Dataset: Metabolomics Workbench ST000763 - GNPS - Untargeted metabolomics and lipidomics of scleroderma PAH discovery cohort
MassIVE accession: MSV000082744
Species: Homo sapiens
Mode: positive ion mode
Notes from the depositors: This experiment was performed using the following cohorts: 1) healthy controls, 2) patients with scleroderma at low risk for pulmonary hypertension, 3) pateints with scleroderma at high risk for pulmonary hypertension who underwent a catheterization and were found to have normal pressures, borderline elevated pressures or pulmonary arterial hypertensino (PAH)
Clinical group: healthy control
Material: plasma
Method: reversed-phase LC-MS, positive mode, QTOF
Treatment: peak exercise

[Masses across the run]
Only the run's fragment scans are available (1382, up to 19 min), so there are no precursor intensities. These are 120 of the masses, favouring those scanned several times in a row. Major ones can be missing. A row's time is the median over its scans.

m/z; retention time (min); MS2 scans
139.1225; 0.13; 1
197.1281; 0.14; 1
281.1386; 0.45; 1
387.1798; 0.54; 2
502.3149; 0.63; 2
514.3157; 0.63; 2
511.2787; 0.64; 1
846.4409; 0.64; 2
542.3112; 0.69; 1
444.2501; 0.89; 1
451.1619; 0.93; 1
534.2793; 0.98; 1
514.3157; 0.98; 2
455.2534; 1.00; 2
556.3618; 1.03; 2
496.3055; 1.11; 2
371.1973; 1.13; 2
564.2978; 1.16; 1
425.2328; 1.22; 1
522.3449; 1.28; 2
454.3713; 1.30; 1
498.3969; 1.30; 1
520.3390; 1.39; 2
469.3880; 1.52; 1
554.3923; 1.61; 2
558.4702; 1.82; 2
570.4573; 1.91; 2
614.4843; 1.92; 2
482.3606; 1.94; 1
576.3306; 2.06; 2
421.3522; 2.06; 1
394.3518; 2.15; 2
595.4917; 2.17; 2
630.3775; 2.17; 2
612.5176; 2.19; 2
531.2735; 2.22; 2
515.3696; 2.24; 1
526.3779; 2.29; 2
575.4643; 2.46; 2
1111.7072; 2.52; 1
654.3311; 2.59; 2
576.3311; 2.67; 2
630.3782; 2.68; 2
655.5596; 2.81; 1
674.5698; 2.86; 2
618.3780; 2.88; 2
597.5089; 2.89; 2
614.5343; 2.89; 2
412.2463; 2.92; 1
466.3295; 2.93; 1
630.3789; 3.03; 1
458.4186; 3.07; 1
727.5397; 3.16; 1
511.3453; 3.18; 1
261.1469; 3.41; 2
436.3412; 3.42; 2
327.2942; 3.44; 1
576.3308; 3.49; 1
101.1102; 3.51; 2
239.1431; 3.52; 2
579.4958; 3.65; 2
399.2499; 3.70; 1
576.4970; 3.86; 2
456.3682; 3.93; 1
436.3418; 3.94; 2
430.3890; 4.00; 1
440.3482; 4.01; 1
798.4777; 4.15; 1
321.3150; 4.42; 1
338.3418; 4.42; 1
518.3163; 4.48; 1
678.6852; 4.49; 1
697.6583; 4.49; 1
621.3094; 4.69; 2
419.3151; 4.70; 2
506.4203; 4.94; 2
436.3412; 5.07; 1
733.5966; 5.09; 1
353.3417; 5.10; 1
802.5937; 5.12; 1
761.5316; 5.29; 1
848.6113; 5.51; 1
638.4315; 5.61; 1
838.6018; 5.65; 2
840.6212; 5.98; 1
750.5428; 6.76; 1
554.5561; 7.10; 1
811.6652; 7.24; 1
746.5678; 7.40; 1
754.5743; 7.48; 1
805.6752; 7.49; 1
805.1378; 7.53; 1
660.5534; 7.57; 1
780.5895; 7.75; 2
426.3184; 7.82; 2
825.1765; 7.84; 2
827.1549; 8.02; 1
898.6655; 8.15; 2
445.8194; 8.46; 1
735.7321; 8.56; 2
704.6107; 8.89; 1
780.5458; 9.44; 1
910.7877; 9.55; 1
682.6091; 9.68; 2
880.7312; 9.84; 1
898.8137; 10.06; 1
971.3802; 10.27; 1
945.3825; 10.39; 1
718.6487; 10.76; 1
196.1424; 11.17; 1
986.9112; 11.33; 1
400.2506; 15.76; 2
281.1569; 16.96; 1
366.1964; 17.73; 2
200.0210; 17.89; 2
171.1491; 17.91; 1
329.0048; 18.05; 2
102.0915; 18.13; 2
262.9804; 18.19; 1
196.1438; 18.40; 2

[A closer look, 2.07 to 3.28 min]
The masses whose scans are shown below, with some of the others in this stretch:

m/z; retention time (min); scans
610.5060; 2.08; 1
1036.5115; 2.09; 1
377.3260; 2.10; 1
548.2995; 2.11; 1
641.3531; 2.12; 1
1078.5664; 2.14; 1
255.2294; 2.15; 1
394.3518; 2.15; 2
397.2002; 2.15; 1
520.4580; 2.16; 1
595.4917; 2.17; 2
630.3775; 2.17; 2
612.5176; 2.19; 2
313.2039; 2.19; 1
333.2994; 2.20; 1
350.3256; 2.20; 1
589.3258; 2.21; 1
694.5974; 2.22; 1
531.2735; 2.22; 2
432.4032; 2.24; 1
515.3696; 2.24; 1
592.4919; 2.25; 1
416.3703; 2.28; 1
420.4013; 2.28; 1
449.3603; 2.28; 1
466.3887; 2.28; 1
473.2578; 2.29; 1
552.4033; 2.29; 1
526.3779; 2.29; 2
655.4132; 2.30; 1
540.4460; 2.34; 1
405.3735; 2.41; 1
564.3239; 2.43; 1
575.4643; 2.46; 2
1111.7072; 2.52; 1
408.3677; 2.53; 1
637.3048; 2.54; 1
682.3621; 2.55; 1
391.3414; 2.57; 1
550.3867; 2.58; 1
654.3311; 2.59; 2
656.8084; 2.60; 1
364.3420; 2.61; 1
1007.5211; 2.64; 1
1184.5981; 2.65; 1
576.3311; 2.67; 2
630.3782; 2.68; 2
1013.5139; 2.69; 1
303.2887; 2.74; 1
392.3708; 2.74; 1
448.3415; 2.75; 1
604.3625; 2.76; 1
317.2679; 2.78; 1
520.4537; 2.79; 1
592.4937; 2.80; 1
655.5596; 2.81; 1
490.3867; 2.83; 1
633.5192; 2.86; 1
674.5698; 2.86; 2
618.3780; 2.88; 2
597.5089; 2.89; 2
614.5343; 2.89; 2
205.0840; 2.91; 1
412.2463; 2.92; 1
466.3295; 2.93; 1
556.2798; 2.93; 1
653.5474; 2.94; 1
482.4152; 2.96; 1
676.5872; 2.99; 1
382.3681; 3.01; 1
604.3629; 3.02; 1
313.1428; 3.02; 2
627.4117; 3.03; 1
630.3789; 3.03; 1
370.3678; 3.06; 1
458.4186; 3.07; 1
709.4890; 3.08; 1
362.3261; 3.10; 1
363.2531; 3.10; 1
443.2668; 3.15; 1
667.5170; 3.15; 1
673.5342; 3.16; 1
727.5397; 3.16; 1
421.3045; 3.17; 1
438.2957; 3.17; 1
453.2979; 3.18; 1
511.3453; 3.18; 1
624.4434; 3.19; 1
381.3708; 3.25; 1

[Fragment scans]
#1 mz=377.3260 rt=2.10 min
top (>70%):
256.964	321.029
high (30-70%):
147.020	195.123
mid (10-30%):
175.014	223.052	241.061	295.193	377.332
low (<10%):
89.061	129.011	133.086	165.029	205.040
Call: Best ion formula, uncertain: C21H45O5+.

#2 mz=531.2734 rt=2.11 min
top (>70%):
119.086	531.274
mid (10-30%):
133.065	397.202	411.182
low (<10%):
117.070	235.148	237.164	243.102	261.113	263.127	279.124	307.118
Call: Best ion formula, uncertain: C33H39O6+. Another ion of the same compound would help confirm this.
Fragment ions:
119.086 C9H11+
133.065 C9H9O+
235.148 C18H19+
243.102 C15H15O3+
263.127 C15H19O4+
307.118 C16H19O6+
397.202 C24H29O5+
411.182 C24H27O6+
531.274 precursor

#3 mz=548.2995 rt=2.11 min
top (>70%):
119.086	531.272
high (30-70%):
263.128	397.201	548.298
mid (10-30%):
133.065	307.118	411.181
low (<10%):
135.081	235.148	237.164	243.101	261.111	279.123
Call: Likely formula C33H38O6 ([M+NH4]+, ion C33H42NO6+).
Fragment ions:
119.086 C9H11+
133.065 C9H9O+
135.081 C9H11O+
235.148 C18H19+
243.101 C15H15O3+
263.128 C15H19O4+
307.118 C16H19O6+
397.201 C24H29O5+
411.181 C24H27O6+
531.272 C33H39O6+ loss of NH3
548.298 precursor

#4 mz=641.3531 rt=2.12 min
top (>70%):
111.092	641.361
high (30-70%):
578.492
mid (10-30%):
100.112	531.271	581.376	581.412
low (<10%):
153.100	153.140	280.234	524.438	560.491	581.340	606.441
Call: Small ions: 111.092 C6H11N2+, 100.112 C6H14N+.

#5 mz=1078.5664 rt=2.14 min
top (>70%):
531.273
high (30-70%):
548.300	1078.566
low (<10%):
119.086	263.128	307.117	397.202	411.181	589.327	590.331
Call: Appears at about the same time as scan 3, and the two masses fit one molecule, C33H38O6, as [M+NH4]+ there and [2M+NH4]+ here. The ion is then C66H80NO12+.

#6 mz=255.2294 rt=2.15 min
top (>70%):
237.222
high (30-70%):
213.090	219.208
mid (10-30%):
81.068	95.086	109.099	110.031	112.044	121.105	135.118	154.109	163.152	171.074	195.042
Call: Mass differences fit 2 H2O to 219.208.

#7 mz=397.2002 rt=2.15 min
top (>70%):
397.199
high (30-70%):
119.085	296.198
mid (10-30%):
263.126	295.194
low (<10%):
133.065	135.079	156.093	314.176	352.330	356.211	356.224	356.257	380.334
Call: Best ion formula, uncertain: C24H29O5+.

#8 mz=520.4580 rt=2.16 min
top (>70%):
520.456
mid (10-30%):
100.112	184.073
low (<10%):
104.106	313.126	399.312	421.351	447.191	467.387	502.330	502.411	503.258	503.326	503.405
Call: Small ions: 104.106 C5H14NO+, 100.112 C6H14N+.

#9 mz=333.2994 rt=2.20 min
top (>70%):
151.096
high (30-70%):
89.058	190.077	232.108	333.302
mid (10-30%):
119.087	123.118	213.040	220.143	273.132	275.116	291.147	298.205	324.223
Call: Likely formula C19H40O4 ([M+H]+, ion C19H41O4+).

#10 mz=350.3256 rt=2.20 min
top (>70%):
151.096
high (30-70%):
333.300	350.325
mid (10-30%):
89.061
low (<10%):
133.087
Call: Comes out with scan 9, and the two masses fit one molecule, C19H40O4, as [M+H]+ there and [M+NH4]+ here. Tentatively 2-[2-(2-tridecoxyethoxy)ethoxy]ethanol, CCCCCCCCCCCCCOCCOCCOCCO or a related isomer (C19H40O4, [M+NH4]+). Class: Organooxygen compounds.
Fragment ions:
151.096 C6H15O4+
333.300 C19H41O4+ loss of NH3
350.325 precursor

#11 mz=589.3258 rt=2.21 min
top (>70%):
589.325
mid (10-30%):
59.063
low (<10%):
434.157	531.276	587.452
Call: Best ion formula, uncertain: C35H45N2O6+. Another ion of the same compound would help confirm this.

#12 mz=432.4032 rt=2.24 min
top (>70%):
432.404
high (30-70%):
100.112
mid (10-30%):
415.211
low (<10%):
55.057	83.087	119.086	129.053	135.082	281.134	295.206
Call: Small ions: 119.086 C9H11+, 100.112 C6H14N+.

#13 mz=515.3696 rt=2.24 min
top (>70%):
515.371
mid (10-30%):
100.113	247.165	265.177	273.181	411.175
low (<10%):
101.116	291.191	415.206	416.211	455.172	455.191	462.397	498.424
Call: Best ion formula, uncertain: C30H52NaO5+.

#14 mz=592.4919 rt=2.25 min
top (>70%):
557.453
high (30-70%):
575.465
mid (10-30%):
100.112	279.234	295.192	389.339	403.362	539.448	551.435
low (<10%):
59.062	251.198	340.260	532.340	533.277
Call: Best ion formula, uncertain: C36H66NO5+.
Fragment ions:
295.192 C17H27O4+
389.339 C26H45O2+
539.448 C36H59O3+ loss of 2 H2O + NH3
557.453 C36H61O4+ loss of H2O + NH3
575.465 C36H63O5+ loss of NH3

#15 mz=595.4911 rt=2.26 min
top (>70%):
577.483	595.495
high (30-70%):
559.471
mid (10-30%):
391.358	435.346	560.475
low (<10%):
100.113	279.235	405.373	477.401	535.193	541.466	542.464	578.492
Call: Likely formula C36H66O6 ([M+H]+, ion C36H67O6+).
Fragment ions:
391.358 C26H47O2+
405.373 C27H49O2+
435.346 C27H47O4+
559.471 C36H63O4+ loss of 2 H2O
577.483 C36H65O5+ loss of H2O
595.495 precursor

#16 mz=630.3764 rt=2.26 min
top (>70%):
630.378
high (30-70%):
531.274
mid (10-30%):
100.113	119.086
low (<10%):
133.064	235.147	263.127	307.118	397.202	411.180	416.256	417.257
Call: Small ions: 119.086 C9H11+, 100.113 C6H14N+.

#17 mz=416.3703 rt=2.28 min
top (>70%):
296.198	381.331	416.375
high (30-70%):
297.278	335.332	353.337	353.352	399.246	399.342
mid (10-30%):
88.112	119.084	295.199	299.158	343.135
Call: Best ion formula, uncertain: C24H50NO4+. A better scan would help confirm this.

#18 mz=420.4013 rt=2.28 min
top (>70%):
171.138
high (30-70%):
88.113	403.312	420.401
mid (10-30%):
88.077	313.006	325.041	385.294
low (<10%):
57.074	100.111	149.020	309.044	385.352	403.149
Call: Small ions: 100.111 C6H14N+, 88.113 C5H14N+.

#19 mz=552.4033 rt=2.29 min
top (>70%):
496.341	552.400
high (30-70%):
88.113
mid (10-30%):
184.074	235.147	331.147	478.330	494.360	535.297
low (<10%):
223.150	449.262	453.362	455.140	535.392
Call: Ranked ion formulas (unconfirmed): C35H54NO4+ 0.45. Mass differences fit C4H8 to 496.341. Small ions: 88.113 C5H14N+.

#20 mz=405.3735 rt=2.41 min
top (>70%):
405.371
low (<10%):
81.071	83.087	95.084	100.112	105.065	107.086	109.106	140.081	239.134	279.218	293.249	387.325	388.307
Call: Small ions: 140.081 C6H10N3O+, 107.086 C8H11+, 105.065 C3H9N2O2+, 100.112 C6H14N+.

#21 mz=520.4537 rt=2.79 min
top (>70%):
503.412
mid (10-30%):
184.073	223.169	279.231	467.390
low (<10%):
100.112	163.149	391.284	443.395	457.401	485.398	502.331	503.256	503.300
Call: Ranked ion formulas (unconfirmed): C36H58NO+ 0.14. Small ions: 163.149 C12H19+, 100.112 C6H14N+.

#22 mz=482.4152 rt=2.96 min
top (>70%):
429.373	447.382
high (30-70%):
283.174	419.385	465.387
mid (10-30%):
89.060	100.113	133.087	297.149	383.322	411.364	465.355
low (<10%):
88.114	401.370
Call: Mass differences fit NH3 to 465.387. Small ions: 100.113 C6H14N+, 89.060 C4H9O2+.

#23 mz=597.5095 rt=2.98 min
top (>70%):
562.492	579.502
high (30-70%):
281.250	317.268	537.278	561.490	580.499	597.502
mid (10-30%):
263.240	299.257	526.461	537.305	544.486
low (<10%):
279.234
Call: Best ion formula, uncertain: C36H69O6+.

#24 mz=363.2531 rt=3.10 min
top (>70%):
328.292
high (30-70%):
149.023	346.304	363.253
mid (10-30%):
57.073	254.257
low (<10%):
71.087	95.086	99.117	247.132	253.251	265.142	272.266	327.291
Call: Best ion formula, uncertain: C22H35O4+. Much of the strong signal is not assigned to this ion.

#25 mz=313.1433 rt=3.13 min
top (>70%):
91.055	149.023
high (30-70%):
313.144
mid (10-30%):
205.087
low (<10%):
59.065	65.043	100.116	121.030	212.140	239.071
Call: [M+H]+ of C19H20O4; probably Benzyl butyl phthalate, CCCCOC(=O)c1ccccc1C(=O)OCc1ccccc1 or a near isomer.
Fragment ions:
91.055 C7H7+
149.023 C8H5O3+
313.144 precursor
Possible structures for C19H20O4 [M+H]+ (probability):
Benzyl butyl phthalate, CCCCOC(=O)c1ccccc1C(=O)OCc1ccccc1 45%
something else 55%

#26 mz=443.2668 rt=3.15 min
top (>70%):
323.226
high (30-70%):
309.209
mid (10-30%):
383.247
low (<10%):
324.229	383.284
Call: Ranked ion formulas (unconfirmed): C20H45O6P2+ 0.09. Mass differences fit C2H4O2 to 383.247.

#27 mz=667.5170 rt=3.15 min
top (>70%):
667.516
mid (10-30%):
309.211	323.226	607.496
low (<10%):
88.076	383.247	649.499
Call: Ranked ion formulas (unconfirmed): C36H75O8S+ 0.16. Mass differences fit C2H4O2 to 607.496.

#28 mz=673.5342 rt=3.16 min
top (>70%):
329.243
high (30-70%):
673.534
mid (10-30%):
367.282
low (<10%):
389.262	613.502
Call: Ranked ion formulas (unconfirmed): C37H73N2O8+ 0.14.

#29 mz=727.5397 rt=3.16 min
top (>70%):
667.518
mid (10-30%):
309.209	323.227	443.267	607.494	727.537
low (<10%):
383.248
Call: Ranked ion formulas (unconfirmed): C38H81O8P2+ 0.19. Mass differences fit C2H4O2 to 667.518.

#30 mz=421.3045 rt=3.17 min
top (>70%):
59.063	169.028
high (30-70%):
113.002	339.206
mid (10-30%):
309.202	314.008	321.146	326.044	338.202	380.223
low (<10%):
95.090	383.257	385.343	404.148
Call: Best ion formula, uncertain: C27H42NaO2+. Another ion of the same compound would help confirm this.

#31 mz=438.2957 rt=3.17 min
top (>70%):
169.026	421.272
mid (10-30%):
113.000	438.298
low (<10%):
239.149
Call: Ranked ion formulas (unconfirmed): C21H45NO6P+ 0.61. Assuming C21H45NO6P+: assigned ions: 421.272 C21H42O6P+, 169.026 C4H10O5P+, 113.000 CH6O4P+.

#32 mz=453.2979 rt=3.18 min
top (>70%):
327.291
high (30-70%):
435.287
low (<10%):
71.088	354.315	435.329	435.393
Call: Likely formula C22H45O7P ([M+H]+, ion C22H46O7P+).
Fragment ions:
327.291 C20H39O3+
435.287 C22H44O6P+ loss of H2O
Possible structures for C22H45O7P [M+H]+ (probability):
CCCCCCCCCCCCCCCCC(=O)OCC(O)COP(=O)(OC)OC (in silico) 15%
something else 85%

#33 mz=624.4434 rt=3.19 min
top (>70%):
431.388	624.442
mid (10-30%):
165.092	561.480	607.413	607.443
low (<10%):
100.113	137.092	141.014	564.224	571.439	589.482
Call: Likely formula C35H58O8 ([M+NH4]+, ion C35H62NO8+). Class: Prenol lipids. A better scan would help confirm this.
Fragment ions:
165.092 C10H13O2+
431.388 C29H51O2+
607.443 C35H61NO7+•
624.442 precursor
Possible structures for C35H58O8 [M+NH4]+ (probability):
Cc1c(C)c2c(c(C)c1OC1OC(C(=O)O)C(O)C(O)C1O)CCC(C)(CCCC(C)CCCC(C)CCCC(C)C)O2 (in silico) 17%
something else 83%

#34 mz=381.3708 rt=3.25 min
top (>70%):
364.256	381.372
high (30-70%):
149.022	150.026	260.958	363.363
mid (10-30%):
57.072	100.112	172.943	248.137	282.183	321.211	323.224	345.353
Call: Small ions: 100.112 C6H14N+.

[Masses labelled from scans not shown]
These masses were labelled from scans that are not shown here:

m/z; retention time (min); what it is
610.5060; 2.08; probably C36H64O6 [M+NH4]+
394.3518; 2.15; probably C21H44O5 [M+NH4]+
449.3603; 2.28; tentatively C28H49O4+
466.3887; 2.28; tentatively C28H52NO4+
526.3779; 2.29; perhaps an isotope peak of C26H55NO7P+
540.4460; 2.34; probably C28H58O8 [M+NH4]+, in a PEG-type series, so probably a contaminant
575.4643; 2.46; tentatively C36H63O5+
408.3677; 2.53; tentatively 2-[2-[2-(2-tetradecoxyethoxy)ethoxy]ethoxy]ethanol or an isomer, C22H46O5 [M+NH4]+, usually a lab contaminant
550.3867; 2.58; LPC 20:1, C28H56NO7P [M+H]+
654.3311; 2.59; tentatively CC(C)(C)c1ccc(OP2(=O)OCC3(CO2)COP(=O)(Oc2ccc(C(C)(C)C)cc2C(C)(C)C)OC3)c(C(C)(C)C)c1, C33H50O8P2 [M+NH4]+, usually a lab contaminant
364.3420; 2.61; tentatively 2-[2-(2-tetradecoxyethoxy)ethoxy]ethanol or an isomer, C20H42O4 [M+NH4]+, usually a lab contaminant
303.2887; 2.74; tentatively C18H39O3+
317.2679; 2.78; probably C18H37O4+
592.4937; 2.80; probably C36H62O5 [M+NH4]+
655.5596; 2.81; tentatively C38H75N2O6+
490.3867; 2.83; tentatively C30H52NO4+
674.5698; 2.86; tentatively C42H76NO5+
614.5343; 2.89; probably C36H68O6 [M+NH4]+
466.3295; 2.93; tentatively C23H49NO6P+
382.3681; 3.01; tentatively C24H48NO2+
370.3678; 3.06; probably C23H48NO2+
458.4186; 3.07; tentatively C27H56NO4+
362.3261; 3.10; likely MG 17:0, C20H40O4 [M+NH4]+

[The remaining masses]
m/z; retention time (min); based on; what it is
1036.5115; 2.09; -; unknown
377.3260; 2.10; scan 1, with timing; probably [M+H]+ of the molecule that gives 394.3518 (C21H44O5)
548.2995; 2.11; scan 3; probably C33H38O6 [M+NH4]+
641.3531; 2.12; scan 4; unknown
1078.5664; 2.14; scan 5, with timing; probably [2M+NH4]+ of the molecule that gives 548.2995 (C33H38O6)
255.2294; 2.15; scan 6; unknown
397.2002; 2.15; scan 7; tentatively C24H29O5+
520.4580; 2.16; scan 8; unknown
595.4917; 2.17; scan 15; probably C36H66O6 [M+H]+
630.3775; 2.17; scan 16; unknown
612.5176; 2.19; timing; probably [M+NH4]+ of the molecule that gives 595.4917 (C36H66O6)
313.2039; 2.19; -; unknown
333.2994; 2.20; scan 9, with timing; probably [M+H]+ of the molecule that gives 350.3256 (tentatively 2-[2-(2-tridecoxyethoxy)ethoxy]ethanol or an isomer), usually a lab contaminant
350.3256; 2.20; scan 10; tentatively 2-[2-(2-tridecoxyethoxy)ethoxy]ethanol or an isomer, C19H40O4 [M+NH4]+, usually a lab contaminant
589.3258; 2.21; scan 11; tentatively C35H45N2O6+
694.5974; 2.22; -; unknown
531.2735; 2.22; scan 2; tentatively C33H39O6+
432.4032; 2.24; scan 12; unknown
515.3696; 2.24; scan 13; tentatively C30H52NaO5+
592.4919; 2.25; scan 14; tentatively C36H66NO5+
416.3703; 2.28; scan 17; tentatively C24H50NO4+
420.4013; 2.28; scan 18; unknown
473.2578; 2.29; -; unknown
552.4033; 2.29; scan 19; unknown
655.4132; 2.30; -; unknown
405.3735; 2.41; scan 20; unknown
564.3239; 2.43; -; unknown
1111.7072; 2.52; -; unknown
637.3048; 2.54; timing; probably [M+H]+ of the molecule that gives 654.3311 (C33H50O8P2), usually a lab contaminant
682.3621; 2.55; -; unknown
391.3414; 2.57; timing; probably [M+H]+ of the molecule that gives 408.3677 (C22H46O5), usually a lab contaminant
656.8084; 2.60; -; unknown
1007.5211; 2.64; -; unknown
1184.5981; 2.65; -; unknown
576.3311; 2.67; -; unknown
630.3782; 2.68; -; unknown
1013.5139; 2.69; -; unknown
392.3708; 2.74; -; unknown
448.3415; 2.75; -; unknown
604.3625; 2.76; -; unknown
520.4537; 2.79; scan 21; unknown
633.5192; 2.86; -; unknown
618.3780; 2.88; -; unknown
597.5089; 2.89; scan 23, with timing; probably [M+H]+ of the molecule that gives 614.5343 (C36H68O6)
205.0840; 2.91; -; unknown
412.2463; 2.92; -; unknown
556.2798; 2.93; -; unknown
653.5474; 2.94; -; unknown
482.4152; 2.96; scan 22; unknown
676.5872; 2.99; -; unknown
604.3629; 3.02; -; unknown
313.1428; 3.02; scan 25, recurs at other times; likely Benzyl butyl phthalate or an isomer, C19H20O4 [M+H]+, usually a lab contaminant (perhaps background, or a peak's tail)
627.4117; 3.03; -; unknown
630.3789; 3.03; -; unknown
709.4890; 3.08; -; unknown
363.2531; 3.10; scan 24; tentatively C22H35O4+ (the spectrum may be mixed)
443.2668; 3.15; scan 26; unknown
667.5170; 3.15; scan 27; unknown
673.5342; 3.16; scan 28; unknown
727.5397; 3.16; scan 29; unknown
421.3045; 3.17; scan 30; tentatively C27H42NaO2+
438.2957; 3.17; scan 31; unknown
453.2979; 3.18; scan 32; probably C22H45O7P [M+H]+
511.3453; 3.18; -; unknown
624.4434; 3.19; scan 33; probably C35H58O8 [M+NH4]+
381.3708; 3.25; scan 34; unknown

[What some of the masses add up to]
- At 2.11 min, 2 masses probably come from one molecule, C33H38O6: 548.2995 [M+NH4]+ and 1078.5664 [2M+NH4]+.
- At 2.15 min, 2 masses probably come from one molecule, C21H44O5: 394.3518 [M+NH4]+ and 377.3260 [M+H]+.
- At 2.17 min, 2 masses probably come from one molecule, C36H66O6: 595.4917 [M+H]+ and 612.5176 [M+NH4]+.
- At 2.20 min, 2 masses probably come from one molecule, tentatively 2-[2-(2-tridecoxyethoxy)ethoxy]ethanol or an isomer (C19H40O4), usually a lab contaminant: 350.3256 [M+NH4]+ and 333.2994 [M+H]+.
- At 2.53 min, 2 masses probably come from one molecule, tentatively 2-[2-[2-(2-tetradecoxyethoxy)ethoxy]ethoxy]ethanol or an isomer (C22H46O5), usually a lab contaminant: 408.3677 [M+NH4]+ and 391.3414 [M+H]+.
- At 2.59 min, 2 masses probably come from one molecule, tentatively CC(C)(C)c1ccc(OP2(=O)OCC3(CO2)COP(=O)(Oc2ccc(C(C)(C)C)cc2C(C)(C)C)OC3)c(C(C)(C)C)c1 (C33H50O8P2), usually a lab contaminant: 654.3311 [M+NH4]+ and 637.3048 [M+H]+.
- At 2.89 min, 2 masses probably come from one molecule, C36H68O6: 614.5343 [M+NH4]+ and 597.5089 [M+H]+.